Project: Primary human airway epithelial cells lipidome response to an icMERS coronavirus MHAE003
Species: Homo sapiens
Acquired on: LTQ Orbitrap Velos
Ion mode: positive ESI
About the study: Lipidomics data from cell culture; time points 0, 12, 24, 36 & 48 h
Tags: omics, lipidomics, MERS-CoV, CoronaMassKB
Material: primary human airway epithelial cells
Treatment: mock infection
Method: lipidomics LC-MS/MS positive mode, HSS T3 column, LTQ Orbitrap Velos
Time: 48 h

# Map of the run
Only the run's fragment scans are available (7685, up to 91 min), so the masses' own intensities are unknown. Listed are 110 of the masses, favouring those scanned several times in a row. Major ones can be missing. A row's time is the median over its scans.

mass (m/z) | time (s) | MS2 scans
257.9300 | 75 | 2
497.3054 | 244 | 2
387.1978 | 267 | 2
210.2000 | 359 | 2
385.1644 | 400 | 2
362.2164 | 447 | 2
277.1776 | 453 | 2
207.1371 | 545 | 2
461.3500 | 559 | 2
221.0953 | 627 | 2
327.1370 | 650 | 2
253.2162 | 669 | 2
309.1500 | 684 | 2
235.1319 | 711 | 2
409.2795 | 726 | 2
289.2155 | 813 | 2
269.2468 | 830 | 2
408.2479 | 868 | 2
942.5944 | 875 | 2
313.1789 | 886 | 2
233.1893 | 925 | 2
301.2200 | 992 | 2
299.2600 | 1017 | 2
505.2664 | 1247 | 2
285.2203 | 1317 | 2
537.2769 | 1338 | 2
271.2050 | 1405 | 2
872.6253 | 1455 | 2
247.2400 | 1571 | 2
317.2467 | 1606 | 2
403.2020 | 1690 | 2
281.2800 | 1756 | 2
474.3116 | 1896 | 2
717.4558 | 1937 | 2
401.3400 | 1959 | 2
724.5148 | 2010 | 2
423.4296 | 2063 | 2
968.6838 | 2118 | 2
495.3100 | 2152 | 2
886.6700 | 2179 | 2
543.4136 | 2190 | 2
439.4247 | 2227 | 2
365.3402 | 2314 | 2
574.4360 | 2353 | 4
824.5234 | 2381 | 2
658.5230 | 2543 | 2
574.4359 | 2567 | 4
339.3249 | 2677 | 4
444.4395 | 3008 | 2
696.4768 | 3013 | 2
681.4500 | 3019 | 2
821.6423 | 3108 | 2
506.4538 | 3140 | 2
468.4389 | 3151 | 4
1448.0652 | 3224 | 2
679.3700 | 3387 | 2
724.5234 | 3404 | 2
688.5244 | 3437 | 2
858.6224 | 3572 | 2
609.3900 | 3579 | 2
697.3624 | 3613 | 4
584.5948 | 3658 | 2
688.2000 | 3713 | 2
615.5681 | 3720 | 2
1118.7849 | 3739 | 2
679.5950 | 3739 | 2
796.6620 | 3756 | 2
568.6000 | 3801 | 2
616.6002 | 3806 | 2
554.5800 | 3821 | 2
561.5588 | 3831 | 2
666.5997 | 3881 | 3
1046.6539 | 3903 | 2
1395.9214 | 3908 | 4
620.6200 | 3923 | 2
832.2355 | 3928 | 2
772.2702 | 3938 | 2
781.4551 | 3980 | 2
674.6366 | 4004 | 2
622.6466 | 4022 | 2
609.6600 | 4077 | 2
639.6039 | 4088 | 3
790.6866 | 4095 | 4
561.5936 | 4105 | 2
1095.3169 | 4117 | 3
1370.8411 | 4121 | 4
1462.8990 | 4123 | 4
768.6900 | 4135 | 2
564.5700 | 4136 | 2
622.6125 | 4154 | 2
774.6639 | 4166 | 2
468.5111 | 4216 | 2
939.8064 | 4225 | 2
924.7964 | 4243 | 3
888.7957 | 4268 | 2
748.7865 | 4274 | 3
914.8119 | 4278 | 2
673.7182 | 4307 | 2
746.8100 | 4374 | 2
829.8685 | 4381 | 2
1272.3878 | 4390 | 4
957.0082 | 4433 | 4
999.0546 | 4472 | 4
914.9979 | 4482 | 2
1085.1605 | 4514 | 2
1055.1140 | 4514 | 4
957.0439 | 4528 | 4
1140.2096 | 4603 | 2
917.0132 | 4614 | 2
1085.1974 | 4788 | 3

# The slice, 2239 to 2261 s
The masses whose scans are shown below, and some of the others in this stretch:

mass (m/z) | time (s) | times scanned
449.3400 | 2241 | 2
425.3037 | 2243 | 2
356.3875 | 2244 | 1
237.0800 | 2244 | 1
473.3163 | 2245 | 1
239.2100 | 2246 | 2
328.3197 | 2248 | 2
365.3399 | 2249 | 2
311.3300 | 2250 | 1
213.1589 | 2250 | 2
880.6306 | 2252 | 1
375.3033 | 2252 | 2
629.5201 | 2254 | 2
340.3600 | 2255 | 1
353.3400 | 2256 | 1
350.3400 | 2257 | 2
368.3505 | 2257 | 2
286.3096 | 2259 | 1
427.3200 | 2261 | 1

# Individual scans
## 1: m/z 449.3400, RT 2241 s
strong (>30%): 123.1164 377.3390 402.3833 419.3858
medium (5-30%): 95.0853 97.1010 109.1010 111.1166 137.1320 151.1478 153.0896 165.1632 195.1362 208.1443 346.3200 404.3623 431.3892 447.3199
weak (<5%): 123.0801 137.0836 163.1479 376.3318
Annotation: By mass alone: 151.1478 C11H19+, 137.1320 C10H17+, 123.1164 C9H15+, 109.1010 C8H13+, 95.0853 C7H11+. Formula: undetermined. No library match.

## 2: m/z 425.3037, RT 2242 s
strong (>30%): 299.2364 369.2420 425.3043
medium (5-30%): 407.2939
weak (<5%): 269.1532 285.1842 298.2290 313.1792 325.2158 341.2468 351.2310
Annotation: Ion formula C28H41O3+; adduct and structure open.

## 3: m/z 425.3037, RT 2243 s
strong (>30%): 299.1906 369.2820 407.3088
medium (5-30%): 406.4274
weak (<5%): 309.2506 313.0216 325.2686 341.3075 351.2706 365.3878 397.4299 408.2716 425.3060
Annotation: Ion formula C28H41O3+; adduct and structure open. This scan alone may not settle the call. Some main peaks are unassigned, so the spectrum may be mixed.

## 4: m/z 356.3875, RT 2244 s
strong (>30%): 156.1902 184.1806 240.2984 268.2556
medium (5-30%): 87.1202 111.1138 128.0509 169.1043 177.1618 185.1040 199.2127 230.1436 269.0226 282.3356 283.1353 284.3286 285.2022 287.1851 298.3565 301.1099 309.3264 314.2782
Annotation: Tentative composition C23H50NO+. Some main peaks are unassigned, so the spectrum may be mixed.

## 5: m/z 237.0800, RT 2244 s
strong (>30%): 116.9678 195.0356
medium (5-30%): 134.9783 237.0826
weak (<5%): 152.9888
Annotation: Reads as inorganic or metal-containing ion.

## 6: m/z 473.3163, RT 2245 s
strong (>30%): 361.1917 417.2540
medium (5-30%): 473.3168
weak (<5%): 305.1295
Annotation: Mass differences fit C4H8 to 417.2540. C29H46O3P+; most likely C29H45O3P as [M+H]+. No structure assigned. Likely class: Benzene and substituted derivatives.

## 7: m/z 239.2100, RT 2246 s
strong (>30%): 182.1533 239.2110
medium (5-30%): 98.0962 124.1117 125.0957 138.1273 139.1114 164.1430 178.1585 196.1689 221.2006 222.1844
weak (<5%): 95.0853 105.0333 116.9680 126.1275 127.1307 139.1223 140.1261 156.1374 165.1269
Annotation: C14H27N2O+; most likely C14H26N2O as [M+H]+. No structure assigned.

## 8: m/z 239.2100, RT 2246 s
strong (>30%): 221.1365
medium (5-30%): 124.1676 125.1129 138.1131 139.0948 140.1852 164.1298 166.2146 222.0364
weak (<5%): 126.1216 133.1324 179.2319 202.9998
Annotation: Ion formula C14H27N2O+; adduct and structure open. This scan alone may not settle the call. Some main peaks are unassigned, so the spectrum may be mixed.

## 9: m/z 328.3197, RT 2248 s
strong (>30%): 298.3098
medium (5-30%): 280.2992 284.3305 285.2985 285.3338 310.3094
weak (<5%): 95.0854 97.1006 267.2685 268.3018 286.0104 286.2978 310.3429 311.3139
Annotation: Mass differences fit CH2O to 298.3098, CO2 to 284.3305. C20H42NO2+; most likely C20H41NO2 as [M+H]+. No structure assigned.
Candidates for C20H41NO2 [M+H]+, with the chance of each: 23% NAE 18:0, CCCCCCCCCCCCCCCCCC(=O)NCCO; 3% N,N-Dimethylsphingosine, CCCCCCCCCCCCCC=CC(O)C(CO)N(C)C; 74% none of these

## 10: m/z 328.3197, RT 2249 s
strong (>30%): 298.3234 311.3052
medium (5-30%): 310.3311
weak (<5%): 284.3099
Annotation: Ion formula C20H42NO2+; adduct and structure open. This scan alone may not settle the call. Some main peaks are unassigned, so the spectrum may be mixed.

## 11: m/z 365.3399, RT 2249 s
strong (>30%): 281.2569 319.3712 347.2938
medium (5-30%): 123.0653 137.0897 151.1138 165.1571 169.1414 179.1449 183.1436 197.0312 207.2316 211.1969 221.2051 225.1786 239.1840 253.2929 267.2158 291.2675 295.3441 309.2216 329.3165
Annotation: Ion formula C24H45O2+; adduct and structure open. This scan alone may not settle the call. Some main peaks are unassigned, so the spectrum may be mixed.

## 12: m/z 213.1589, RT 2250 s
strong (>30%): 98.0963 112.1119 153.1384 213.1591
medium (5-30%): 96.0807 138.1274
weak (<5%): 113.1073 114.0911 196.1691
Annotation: C11H21N2O2+; most likely C11H20N2O2 as [M+H]+. No structure assigned.

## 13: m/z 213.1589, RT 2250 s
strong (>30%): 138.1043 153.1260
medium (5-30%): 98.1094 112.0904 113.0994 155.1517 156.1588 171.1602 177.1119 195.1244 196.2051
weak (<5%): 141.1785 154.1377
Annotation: Tentative composition C11H21N2O2+.

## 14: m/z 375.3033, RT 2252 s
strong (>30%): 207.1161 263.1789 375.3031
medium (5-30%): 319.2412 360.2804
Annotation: Mass differences fit C4H8 to 319.2412. Assigned ions: 319.2412 C24H31+, 263.1789 C20H23+, 207.1161 C16H15+. Tentative composition C28H39+.

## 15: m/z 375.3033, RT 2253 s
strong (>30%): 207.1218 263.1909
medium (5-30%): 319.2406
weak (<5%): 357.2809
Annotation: Mass differences fit C4H8 to 319.2406. Tentative composition C28H39+. This scan alone may not settle the call. Some main peaks are unassigned, so the spectrum may be mixed.

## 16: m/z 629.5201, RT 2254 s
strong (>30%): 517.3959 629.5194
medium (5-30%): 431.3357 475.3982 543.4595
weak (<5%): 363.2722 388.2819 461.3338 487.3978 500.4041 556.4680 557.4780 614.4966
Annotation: Reads as inorganic or metal-containing ion. This scan alone may not settle the call.

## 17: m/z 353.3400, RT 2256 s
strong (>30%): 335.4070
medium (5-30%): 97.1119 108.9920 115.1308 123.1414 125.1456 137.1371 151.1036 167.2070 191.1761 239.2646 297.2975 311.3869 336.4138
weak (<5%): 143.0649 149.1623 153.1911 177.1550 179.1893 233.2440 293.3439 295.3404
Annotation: Ion formula C23H45O2+; adduct and structure open. This scan alone may not settle the call. Some main peaks are unassigned, so the spectrum may be mixed.

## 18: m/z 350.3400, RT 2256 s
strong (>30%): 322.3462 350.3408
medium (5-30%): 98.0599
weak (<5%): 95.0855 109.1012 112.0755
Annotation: Ion formula C23H44NO+; adduct and structure open. Another ion of the same compound would help confirm this.

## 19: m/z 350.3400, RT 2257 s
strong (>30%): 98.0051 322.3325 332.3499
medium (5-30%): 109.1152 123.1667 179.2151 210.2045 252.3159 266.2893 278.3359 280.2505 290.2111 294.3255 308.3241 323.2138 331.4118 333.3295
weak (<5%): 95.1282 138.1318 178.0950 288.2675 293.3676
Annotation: Ion formula C23H44NO+; adduct and structure open. Another ion of the same compound would help confirm this. Some main peaks are unassigned, so the spectrum may be mixed.

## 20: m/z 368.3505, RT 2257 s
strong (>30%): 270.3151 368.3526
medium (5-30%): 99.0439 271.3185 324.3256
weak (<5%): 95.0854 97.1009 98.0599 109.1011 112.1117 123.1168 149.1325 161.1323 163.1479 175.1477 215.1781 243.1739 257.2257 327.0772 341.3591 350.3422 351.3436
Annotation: Fragments: 324.3256 C21H42NO+, 270.3151 C18H40N+, 99.0439 C5H7O2+. C23H46NO2+; most likely C23H45NO2 as [M+H]+. No structure assigned.
Candidates for C23H45NO2 [M+H]+, with the chance of each: 16% CCCCCCCCCCCCCCCCCCNC(=O)CCC(C)=O (in silico); 84% none of these

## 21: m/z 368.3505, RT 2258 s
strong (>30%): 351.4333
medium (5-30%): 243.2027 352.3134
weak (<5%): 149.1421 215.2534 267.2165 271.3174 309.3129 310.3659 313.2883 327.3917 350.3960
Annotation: Ion formula C23H46NO2+; adduct and structure open. This scan alone may not settle the call. Some main peaks are unassigned, so the spectrum may be mixed.

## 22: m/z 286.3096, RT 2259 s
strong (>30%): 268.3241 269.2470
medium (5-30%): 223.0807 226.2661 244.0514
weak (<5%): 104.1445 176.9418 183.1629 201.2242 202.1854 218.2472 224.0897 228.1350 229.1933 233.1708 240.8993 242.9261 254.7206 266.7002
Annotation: Tentative composition C18H40NO+. Some main peaks are unassigned, so the spectrum may be mixed.

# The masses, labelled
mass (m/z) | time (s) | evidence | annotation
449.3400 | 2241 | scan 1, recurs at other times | unknown (perhaps background, or a peak's tail)
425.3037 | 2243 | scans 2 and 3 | C28H41O3+
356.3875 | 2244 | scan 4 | tentatively C23H50NO+ (the spectrum may be mixed)
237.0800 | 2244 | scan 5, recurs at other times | probably an inorganic or metal-containing ion (perhaps background, or a peak's tail)
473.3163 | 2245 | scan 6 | probably C29H45O3P [M+H]+
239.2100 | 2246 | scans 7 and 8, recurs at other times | probably C14H26N2O [M+H]+ (perhaps background, or a peak's tail)
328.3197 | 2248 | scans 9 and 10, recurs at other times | probably C20H41NO2 [M+H]+ (perhaps background, or a peak's tail)
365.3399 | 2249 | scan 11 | probably C24H45O2+ (the spectrum may be mixed)
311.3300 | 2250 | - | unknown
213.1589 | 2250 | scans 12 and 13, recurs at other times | probably C11H20N2O2 [M+H]+ (perhaps background, or a peak's tail)
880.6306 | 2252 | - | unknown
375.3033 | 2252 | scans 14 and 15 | tentatively C28H39+
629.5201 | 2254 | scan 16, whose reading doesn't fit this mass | unknown
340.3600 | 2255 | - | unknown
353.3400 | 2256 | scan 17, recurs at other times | probably C23H45O2+ (the spectrum may be mixed) (perhaps background, or a peak's tail)
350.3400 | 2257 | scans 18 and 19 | probably C23H44NO+
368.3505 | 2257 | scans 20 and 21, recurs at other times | probably C23H45NO2 [M+H]+ (perhaps background, or a peak's tail)
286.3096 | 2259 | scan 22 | tentatively C18H40NO+ (the spectrum may be mixed)
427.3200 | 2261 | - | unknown